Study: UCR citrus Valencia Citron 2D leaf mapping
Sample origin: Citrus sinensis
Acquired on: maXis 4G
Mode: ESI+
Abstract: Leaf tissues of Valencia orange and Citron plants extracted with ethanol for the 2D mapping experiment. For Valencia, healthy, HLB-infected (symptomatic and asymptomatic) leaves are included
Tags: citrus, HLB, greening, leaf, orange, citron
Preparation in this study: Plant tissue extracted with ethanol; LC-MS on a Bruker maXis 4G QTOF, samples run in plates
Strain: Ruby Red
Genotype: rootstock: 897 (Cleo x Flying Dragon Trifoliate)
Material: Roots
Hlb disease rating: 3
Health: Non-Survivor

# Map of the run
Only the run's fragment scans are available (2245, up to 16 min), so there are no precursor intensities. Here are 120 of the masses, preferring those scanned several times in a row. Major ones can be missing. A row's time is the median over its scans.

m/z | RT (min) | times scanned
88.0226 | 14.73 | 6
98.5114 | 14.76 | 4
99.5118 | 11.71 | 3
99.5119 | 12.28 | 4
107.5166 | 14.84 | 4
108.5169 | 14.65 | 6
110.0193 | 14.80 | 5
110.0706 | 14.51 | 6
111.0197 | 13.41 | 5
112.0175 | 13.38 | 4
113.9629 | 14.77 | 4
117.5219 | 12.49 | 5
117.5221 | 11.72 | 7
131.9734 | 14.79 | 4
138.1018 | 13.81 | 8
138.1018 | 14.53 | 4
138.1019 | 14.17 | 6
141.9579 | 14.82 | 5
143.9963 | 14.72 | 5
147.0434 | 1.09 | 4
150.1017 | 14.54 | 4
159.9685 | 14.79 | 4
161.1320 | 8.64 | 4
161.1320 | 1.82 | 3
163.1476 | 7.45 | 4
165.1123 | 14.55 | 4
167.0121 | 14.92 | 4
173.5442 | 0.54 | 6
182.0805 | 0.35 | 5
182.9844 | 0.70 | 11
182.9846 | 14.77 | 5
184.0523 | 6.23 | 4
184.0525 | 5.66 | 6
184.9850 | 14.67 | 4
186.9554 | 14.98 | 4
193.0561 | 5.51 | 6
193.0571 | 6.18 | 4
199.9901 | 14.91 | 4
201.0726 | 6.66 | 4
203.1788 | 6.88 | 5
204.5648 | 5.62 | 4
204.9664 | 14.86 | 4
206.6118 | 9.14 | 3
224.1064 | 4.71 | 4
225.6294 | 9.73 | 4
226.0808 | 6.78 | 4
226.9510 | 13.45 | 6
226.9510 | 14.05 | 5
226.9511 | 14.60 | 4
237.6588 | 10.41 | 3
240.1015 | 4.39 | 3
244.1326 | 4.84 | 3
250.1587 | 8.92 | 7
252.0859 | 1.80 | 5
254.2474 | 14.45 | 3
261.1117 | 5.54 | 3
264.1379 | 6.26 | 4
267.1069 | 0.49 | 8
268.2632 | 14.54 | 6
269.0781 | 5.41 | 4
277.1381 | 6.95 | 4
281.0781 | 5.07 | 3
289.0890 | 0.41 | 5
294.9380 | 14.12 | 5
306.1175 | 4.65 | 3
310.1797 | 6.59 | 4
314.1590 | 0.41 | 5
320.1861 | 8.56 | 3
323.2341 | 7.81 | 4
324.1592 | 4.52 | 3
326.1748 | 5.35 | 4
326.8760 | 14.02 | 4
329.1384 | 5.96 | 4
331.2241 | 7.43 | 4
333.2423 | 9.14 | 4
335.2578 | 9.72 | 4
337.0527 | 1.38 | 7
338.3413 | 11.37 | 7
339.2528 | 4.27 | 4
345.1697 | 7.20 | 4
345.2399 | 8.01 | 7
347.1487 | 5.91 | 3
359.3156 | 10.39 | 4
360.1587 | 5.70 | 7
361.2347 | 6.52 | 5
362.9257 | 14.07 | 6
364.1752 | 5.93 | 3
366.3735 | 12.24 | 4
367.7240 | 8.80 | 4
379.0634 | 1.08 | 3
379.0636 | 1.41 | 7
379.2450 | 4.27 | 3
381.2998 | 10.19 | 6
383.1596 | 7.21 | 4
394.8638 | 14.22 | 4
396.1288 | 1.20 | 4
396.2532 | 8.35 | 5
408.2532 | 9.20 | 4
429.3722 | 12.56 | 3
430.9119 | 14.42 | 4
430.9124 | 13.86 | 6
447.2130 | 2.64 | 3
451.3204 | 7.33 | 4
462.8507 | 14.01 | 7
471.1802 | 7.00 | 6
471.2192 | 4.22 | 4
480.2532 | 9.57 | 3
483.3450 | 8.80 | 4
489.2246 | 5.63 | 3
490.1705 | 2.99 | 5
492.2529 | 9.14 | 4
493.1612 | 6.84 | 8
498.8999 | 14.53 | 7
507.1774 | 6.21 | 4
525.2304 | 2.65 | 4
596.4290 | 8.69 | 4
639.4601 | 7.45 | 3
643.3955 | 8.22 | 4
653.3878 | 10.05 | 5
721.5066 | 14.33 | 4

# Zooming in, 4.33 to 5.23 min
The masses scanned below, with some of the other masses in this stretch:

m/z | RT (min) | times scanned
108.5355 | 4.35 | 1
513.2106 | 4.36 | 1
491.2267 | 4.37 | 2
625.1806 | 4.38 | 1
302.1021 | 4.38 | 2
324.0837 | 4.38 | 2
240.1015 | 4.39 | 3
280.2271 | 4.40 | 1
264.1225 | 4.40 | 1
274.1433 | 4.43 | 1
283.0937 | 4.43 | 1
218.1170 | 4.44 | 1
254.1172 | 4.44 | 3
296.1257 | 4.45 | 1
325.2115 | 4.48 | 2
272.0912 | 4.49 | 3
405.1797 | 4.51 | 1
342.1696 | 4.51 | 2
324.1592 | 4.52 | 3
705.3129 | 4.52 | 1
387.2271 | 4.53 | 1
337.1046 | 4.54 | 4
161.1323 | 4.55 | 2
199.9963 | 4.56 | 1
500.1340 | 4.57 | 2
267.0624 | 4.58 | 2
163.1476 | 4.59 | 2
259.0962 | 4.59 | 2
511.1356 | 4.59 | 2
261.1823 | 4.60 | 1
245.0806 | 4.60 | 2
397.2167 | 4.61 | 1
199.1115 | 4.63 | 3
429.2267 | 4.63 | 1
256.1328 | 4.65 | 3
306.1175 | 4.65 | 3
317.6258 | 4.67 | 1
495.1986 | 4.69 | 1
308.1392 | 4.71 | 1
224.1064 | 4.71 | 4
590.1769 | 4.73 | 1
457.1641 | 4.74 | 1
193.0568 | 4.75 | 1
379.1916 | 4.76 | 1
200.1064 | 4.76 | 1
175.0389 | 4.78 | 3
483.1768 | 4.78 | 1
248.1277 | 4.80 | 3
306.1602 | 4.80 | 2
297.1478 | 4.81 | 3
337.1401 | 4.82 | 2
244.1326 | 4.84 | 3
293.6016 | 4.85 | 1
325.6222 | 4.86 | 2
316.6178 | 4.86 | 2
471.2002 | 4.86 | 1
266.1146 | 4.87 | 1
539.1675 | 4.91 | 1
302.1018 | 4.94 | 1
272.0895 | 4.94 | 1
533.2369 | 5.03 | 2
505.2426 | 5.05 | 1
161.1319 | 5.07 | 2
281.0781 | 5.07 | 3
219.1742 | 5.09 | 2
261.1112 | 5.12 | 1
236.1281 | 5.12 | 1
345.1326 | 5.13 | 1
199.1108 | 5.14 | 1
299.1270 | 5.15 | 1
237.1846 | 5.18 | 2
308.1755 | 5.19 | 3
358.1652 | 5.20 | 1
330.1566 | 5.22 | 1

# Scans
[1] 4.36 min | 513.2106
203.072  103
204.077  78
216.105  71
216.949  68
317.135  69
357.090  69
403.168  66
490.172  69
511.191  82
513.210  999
Tentative composition C26H34NaO9+. This ion alone may not settle the call.

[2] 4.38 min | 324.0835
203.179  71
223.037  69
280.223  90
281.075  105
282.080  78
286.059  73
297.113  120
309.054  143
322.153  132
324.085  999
Composition C16H15NNaO5+; not identified further. This ion alone may not settle the call.

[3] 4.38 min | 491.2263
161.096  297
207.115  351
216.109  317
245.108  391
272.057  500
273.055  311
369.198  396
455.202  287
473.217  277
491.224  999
Tentative composition C26H35O9+. This scan alone may not settle the call.

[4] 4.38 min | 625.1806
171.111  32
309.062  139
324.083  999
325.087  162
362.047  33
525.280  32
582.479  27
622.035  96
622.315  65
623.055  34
Composition C32H30N2NaO10+; not identified further. This scan alone may not settle the call. Estimated probability 0.96.

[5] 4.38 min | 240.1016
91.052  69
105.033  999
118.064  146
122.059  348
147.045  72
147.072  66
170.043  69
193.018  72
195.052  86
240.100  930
Ion C15H14NO2+, likely [M+H]+ of C15H13NO2; structure open. This scan alone may not settle the call. Estimated probability 0.70.
Peaks: 240.100 C15H14NO2+ precursor; 122.059 C7H8NO+; 118.064 C8H8N+; 105.033 C7H5O+
Ranked candidates for C15H13NO2 [M+H]+: n-(2-oxo-2-phenylethyl)benzamide, O=C(CNC(=O)c1ccccc1)c1ccccc1, p=5%; N-(2,6-dimethyl-4-oxocyclohexa-2,5-dien-1-ylidene)benzamide, CC1=CC(=O)C=C(C)C1=NC(=O)c1ccccc1, p=5%; none of these, p=90%

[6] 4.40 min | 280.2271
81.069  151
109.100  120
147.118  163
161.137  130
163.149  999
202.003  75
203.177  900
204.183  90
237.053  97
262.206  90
Tentative composition C17H30NO2+. Estimated probability 0.88.
Peaks: 163.149 C12H19+; 109.100 C8H13+; 81.069 C6H9+

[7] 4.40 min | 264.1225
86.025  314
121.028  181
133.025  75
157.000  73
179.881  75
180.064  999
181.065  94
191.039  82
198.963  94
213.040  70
Ion C14H18NO4+, likely [M+H]+ of C14H17NO4; structure open. This scan alone may not settle the call. Estimated probability 0.78.
Peaks: 180.064 C9H10NO3+; 121.028 C7H5O2+

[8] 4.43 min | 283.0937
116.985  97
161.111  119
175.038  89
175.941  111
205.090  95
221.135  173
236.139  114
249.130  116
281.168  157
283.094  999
Tentative composition C15H16NaO4+. This ion alone may not settle the call.

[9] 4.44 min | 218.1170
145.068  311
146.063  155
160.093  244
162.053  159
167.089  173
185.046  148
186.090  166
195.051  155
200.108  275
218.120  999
Mass differences fit CH4O to 186.090, C4H8 to 162.053. No formula scored well. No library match.

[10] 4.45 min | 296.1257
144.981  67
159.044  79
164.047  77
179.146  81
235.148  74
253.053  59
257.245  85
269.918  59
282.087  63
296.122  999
Composition C16H19NNaO3+; not identified further. This ion alone may not settle the call.

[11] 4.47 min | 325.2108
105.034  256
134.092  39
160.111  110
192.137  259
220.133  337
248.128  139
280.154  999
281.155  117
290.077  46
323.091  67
Tentative composition C17H29N2O4+. This scan alone may not settle the call. Estimated probability 0.70.
Peaks: 280.154 C15H22NO4+; 248.128 C14H18NO3+; 220.133 C13H18NO2+; 192.137 C12H18NO+; 160.111 C11H14N+; 105.034 C7H5O+
Ranked candidates for C17H25NO4 [M+NH4]+: COCC(=O)N(c1c(C)cccc1C)C(C)C(=O)OC(C)C, p=21%; none of these, p=79%

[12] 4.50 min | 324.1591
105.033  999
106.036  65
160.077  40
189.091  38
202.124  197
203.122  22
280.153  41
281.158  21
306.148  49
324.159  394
Tentative composition C20H22NO3+. Estimated probability 0.52.
Peaks: 324.159 C20H22NO3+ precursor; 306.148 C20H20NO2+; 105.033 C7H5O+

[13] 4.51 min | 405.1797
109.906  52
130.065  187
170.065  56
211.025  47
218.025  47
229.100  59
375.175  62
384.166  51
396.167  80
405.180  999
Tentative composition C24H25N2O4+. This scan alone may not settle the call.

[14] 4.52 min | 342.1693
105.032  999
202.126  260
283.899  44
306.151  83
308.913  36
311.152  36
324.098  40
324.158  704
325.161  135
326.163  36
Composition C20H24NO4+; not identified further. This scan alone may not settle the call. Estimated probability 0.98.
Peaks: 324.158 C20H22NO3+; 105.032 C7H5O+

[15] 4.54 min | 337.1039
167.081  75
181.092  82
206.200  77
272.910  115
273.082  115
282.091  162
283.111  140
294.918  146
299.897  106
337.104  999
Tentative composition C18H18NaO5+. This ion alone may not settle the call.

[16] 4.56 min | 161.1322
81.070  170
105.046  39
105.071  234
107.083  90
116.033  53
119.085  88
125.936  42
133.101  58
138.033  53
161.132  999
Composition C12H17+; not identified further. This scan alone may not settle the call. Estimated probability 0.98.
Peaks: 161.132 C12H17+ precursor; 133.101 C10H13+; 119.085 C9H11+; 105.071 C8H9+; 81.070 C6H9+

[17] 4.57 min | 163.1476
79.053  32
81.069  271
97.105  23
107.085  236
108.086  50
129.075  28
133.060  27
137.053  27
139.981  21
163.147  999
Composition C12H19+; not identified further. This scan alone may not settle the call. Estimated probability 0.98.
Peaks: 163.147 C12H19+ precursor; 107.085 C8H11+; 81.069 C6H9+; 79.053 C6H7+

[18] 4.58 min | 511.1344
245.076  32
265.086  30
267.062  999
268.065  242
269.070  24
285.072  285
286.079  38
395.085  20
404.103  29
Tentative composition C28H24NaO8+. Estimated probability 0.67.
Peaks: 285.072 C14H14NaO5+

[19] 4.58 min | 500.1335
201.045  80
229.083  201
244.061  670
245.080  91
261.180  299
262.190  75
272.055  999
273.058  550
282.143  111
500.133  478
Tentative composition C28H22NO8+. Estimated probability 0.54.
Peaks: 500.133 C28H22NO8+ precursor; 273.058 C11H13O8+; 272.055 C14H10NO5+; 245.080 C14H13O4+; 244.061 C13H10NO4+; 229.083 C14H13O3+

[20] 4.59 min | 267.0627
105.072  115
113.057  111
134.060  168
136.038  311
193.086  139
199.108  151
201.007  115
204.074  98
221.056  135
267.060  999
Composition C14H12NaO4+; not identified further. This ion alone may not settle the call.

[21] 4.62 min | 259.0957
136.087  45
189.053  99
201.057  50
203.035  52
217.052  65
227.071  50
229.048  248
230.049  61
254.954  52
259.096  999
Tentative composition C15H15O4+.

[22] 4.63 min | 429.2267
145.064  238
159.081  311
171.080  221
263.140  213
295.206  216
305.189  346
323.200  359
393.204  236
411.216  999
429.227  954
Ion C25H33O6+, likely [M+H]+ of C25H32O6; structure open. Estimated probability 0.79.
Peaks: 429.227 C25H33O6+ precursor; 411.216 C25H31O5+; 393.204 C25H29O4+; 323.200 C22H27O2+; 305.189 C22H25O+; 295.206 C21H27O+; 263.140 C19H19O+; 171.080 C12H11O+; 159.081 C11H11O+; 145.064 C10H9O+

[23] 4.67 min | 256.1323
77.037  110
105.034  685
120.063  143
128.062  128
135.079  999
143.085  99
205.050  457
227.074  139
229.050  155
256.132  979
Tentative composition C16H18NO2+. Estimated probability 0.81.
Peaks: 256.132 C16H18NO2+ precursor; 143.085 C11H11+; 135.079 C9H11O+; 105.034 C7H5O+; 77.037 C6H5+

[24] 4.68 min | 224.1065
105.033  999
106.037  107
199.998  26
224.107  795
Tentative composition C15H14NO+. Estimated probability 0.83.
Peaks: 224.107 C15H14NO+ precursor; 105.033 C7H5O+

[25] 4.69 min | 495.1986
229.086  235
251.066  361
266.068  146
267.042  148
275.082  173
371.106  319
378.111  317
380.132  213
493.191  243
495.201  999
Tentative composition C26H32NaO8+. This scan alone may not settle the call. Estimated probability 0.78.
Peaks: 495.201 C26H32NaO8+ precursor; 371.106 C18H20NaO7+; 251.066 C14H12NaO3+; 229.086 C14H13O3+

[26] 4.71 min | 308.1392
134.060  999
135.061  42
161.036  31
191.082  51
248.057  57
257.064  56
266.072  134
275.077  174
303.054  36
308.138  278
Ion C18H18N3O2+, likely [M+H]+ of C18H17N3O2; structure open. Estimated probability 0.97.
Peaks: 308.138 C18H18N3O2+ precursor; 191.082 C10H11N2O2+; 134.060 C8H8NO+
Ranked candidates for C18H17N3O2 [M+H]+: Anitrazafen, COc1ccc(-c2nnc(C)nc2-c2ccc(OC)cc2)cc1, p=37%; CNc1ccccc1C(=O)NCC(=O)c1c[nH]c2ccccc12 (in silico), p=7%; none of these, p=56%

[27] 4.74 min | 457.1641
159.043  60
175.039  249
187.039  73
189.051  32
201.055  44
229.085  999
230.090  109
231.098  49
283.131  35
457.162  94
Tentative composition C28H25O6+. This ion alone may not settle the call. Estimated probability 0.87.
Peaks: 457.162 C28H25O6+ precursor; 229.085 C14H13O3+; 201.055 C12H9O3+; 187.039 C11H7O3+; 175.039 C10H7O3+; 159.043 C10H7O2+

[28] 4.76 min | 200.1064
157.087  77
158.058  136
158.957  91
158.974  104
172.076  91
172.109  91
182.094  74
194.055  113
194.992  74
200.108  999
Tentative composition C13H14NO+.

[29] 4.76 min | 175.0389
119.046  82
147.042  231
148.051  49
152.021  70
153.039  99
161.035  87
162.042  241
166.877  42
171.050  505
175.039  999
Composition C10H7O3+; not identified further. This scan alone may not settle the call.

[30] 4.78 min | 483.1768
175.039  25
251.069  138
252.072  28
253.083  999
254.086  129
Tentative composition C28H28NaO6+. Estimated probability 0.63.
Peaks: 253.083 C14H14NaO3+

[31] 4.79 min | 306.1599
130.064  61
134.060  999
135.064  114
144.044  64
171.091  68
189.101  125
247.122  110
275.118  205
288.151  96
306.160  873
Ion C19H20N3O+, likely [M+H]+ of C19H19N3O; structure open. Estimated probability 0.98.
Peaks: 306.160 C19H20N3O+ precursor; 288.151 C19H18N3+; 275.118 C18H15N2O+; 247.122 C17H15N2+; 189.101 C11H13N2O+; 171.091 C11H11N2+; 144.044 C9H6NO+; 134.060 C8H8NO+; 130.064 C9H8N+

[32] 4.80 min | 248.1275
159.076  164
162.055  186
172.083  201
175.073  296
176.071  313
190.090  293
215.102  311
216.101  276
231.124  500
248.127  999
Tentative composition C14H18NO3+.

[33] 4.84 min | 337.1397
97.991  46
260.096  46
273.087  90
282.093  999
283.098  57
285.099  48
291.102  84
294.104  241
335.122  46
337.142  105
Composition C19H22NaO4+; not identified further. This ion alone may not settle the call. Much of the strong signal is not assigned to this ion.

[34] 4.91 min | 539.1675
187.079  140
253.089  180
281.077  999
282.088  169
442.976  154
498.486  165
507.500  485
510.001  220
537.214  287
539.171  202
Tentative composition C30H28NaO8+. This scan alone may not settle the call. Much of the strong signal is not assigned to this ion.

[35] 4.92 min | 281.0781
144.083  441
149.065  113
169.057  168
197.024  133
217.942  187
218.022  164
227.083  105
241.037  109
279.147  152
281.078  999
Composition C15H14NaO4+; not identified further. This ion alone may not settle the call. Much of the strong signal is not assigned to this ion.

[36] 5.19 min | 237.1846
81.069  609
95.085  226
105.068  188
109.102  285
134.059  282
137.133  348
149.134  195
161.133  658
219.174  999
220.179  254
Ion C15H25O2+, likely [M+H]+ of C15H24O2; structure open. Estimated probability 0.92.
Peaks: 219.174 C15H23O+; 161.133 C12H17+; 137.133 C10H17+; 109.102 C8H13+; 95.085 C7H11+; 81.069 C6H9+

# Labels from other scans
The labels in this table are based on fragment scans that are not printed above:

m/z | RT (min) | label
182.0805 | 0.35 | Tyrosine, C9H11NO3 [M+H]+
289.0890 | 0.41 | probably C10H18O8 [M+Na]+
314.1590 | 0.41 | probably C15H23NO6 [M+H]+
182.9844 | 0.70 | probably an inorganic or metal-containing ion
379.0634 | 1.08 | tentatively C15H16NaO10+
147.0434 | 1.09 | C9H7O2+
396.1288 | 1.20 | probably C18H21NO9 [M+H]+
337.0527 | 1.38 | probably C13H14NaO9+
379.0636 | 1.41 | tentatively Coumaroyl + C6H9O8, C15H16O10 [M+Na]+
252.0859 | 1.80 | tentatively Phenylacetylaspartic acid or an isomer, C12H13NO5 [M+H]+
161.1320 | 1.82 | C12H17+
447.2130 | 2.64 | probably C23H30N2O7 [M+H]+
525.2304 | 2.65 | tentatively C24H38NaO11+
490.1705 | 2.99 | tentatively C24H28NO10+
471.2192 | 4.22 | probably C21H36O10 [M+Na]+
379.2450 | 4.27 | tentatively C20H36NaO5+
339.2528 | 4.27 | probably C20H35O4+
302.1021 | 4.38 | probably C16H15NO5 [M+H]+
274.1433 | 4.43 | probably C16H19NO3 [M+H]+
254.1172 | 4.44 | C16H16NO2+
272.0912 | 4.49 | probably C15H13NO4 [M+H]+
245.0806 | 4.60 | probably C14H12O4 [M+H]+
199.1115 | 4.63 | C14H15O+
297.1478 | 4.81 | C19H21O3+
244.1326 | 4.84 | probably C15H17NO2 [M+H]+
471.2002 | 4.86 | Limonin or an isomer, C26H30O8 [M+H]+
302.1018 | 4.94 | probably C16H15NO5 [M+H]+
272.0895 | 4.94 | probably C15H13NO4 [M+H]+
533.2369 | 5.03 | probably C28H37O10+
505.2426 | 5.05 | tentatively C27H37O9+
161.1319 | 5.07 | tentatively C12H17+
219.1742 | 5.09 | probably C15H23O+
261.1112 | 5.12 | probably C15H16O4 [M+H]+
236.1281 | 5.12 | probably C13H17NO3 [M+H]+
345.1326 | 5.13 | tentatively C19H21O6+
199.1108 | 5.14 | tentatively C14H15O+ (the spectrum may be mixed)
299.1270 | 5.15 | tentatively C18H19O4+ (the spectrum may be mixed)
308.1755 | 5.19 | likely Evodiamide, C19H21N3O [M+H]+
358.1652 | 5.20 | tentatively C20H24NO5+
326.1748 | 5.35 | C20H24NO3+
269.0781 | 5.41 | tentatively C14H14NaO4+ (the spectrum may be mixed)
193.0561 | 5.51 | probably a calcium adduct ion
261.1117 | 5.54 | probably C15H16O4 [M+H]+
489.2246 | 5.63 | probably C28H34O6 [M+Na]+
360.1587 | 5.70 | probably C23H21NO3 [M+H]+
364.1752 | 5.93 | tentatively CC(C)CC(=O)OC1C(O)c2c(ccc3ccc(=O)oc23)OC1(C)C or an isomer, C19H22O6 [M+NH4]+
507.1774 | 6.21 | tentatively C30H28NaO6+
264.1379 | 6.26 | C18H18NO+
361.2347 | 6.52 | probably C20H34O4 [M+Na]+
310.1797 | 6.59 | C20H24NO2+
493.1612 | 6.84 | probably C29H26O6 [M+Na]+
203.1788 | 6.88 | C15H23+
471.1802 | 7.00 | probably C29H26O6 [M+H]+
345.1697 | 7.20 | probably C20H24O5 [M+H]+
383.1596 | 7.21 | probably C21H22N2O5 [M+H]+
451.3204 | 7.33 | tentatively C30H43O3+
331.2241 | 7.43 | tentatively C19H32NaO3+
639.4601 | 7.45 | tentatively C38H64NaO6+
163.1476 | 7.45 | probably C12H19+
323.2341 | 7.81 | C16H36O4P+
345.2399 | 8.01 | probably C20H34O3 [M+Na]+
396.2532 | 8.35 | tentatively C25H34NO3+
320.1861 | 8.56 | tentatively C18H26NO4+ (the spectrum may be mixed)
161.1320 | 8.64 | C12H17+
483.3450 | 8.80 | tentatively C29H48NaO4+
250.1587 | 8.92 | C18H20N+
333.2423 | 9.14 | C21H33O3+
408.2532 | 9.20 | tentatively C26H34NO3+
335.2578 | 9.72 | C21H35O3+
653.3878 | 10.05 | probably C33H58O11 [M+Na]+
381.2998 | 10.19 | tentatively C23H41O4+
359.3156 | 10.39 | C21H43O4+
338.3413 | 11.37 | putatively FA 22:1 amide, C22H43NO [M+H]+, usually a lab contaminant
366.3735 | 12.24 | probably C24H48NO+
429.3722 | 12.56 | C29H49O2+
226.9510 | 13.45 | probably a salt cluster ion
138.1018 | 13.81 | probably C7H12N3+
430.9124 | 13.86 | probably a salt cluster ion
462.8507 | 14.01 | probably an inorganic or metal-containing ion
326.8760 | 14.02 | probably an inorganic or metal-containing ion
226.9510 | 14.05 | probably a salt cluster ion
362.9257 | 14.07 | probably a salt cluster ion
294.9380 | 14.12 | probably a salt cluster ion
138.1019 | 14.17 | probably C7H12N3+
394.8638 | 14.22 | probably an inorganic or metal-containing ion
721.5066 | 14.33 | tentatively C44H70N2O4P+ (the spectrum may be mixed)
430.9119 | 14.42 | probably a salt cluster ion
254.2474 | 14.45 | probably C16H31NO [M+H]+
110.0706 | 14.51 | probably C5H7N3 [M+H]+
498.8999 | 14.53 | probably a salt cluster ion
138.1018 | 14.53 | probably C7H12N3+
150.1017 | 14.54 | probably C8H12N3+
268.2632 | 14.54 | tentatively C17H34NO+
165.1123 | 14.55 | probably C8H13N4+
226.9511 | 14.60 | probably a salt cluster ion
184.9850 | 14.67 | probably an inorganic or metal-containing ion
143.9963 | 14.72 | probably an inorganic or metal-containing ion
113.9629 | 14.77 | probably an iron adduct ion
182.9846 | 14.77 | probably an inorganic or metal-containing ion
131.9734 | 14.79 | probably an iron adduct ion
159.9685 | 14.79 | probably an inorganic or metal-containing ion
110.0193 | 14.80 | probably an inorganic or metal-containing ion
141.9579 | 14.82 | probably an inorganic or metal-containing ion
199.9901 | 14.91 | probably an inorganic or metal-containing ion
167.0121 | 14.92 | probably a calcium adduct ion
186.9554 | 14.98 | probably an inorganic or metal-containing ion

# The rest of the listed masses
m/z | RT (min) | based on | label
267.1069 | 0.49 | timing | probably [M+H]+ of the molecule that gives 289.0890 (C10H18O8)
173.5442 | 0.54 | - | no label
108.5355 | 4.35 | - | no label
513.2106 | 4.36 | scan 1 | tentatively C26H34NaO9+
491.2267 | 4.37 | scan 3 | tentatively C26H35O9+
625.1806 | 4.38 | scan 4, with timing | probably [2M+Na]+ of the molecule that gives 302.1021 (C16H15NO5)
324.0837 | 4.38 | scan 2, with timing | probably [M+Na]+ of the molecule that gives 302.1021 (C16H15NO5)
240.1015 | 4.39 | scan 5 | probably C15H13NO2 [M+H]+
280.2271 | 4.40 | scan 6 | tentatively C17H30NO2+
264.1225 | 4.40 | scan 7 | probably C14H17NO4 [M+H]+
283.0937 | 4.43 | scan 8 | tentatively C15H16NaO4+
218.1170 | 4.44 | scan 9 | no label
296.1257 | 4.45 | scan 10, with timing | probably [M+Na]+ of the molecule that gives 274.1433 (C16H19NO3)
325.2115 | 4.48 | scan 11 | tentatively C17H29N2O4+
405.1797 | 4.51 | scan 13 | tentatively C24H25N2O4+
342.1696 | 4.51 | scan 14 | probably C20H24NO4+
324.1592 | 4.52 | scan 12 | tentatively C20H22NO3+
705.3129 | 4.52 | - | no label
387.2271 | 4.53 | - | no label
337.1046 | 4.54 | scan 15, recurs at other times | tentatively C18H18NaO5+ (perhaps background, or a peak's tail)
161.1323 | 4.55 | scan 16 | probably C12H17+
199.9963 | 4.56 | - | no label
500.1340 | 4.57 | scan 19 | tentatively C28H22NO8+
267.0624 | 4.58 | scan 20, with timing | probably [M+Na]+ of the molecule that gives 245.0806 (C14H12O4)
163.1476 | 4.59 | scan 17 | probably C12H19+
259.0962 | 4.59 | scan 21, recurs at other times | tentatively C15H15O4+ (perhaps background, or a peak's tail)
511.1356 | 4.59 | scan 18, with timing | probably [2M+Na]+ of the molecule that gives 245.0806 (C14H12O4)
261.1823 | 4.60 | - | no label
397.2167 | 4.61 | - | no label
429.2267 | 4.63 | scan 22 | probably C25H32O6 [M+H]+
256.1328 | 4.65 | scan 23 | tentatively C16H18NO2+
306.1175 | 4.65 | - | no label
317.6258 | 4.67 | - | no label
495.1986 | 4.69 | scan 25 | tentatively C26H32NaO8+
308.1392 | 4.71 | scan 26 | probably C18H17N3O2 [M+H]+
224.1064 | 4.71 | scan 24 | tentatively C15H14NO+
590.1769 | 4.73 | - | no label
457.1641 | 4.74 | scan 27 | tentatively C28H25O6+
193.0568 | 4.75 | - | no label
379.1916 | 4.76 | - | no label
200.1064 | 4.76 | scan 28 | tentatively C13H14NO+
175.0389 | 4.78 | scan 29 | probably C10H7O3+
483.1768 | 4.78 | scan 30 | tentatively C28H28NaO6+
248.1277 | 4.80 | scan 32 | tentatively C14H18NO3+
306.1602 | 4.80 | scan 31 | probably C19H19N3O [M+H]+
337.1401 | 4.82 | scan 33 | probably C19H22NaO4+ (the spectrum may be mixed)
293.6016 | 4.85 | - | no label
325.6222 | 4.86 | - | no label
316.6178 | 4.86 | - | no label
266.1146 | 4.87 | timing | probably [M+Na]+ of the molecule that gives 244.1326 (C15H17NO2)
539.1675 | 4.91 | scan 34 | tentatively C30H28NaO8+ (the spectrum may be mixed)
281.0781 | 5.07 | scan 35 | probably C15H14NaO4+ (the spectrum may be mixed)
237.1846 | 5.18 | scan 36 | probably C15H24O2 [M+H]+
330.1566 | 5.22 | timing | probably [M+Na]+ of the molecule that gives 308.1755 (likely Evodiamide)
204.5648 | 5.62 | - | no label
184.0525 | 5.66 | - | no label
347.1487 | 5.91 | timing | probably [M+H]+ of the molecule that gives 364.1752 (C19H22O6)
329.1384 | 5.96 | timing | probably [M+H-H2O]+ of the molecule that gives 364.1752 (C19H22O6)
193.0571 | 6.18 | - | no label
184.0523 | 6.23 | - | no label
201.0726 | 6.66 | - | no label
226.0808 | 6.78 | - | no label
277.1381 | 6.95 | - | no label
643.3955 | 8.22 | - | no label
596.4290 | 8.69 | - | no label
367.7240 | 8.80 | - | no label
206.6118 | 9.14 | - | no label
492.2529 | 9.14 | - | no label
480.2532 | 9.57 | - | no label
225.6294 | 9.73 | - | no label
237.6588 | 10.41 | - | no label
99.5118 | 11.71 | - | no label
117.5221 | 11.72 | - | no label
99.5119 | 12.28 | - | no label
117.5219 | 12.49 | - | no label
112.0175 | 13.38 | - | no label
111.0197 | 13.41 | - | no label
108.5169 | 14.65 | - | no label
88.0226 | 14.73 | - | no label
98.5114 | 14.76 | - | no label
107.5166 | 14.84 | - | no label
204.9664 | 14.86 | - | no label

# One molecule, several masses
- At 0.41 min, 2 masses probably come from one molecule, C10H18O8: 289.0890 [M+Na]+ and 267.1069 [M+H]+.
- At 4.38 min, 3 masses probably come from one molecule, C16H15NO5: 302.1021 [M+H]+, 324.0837 [M+Na]+ and 625.1806 [2M+Na]+.
- At 4.43 min, 2 masses probably come from one molecule, C16H19NO3: 274.1433 [M+H]+ and 296.1257 [M+Na]+.
- At 4.60 min, 3 masses probably come from one molecule, C14H12O4: 245.0806 [M+H]+, 267.0624 [M+Na]+ and 511.1356 [2M+Na]+.
- At 4.84 min, 2 masses probably come from one molecule, C15H17NO2: 244.1326 [M+H]+ and 266.1146 [M+Na]+.
- At 5.19 min, 2 masses probably come from one molecule, likely Evodiamide (C19H21N3O): 308.1755 [M+H]+ and 330.1566 [M+Na]+.
- At 5.93 min, 3 masses probably come from one molecule, tentatively CC(C)CC(=O)OC1C(O)c2c(ccc3ccc(=O)oc23)OC1(C)C or an isomer (C19H22O6): 364.1752 [M+NH4]+, 347.1487 [M+H]+ and 329.1384 [M+H-H2O]+.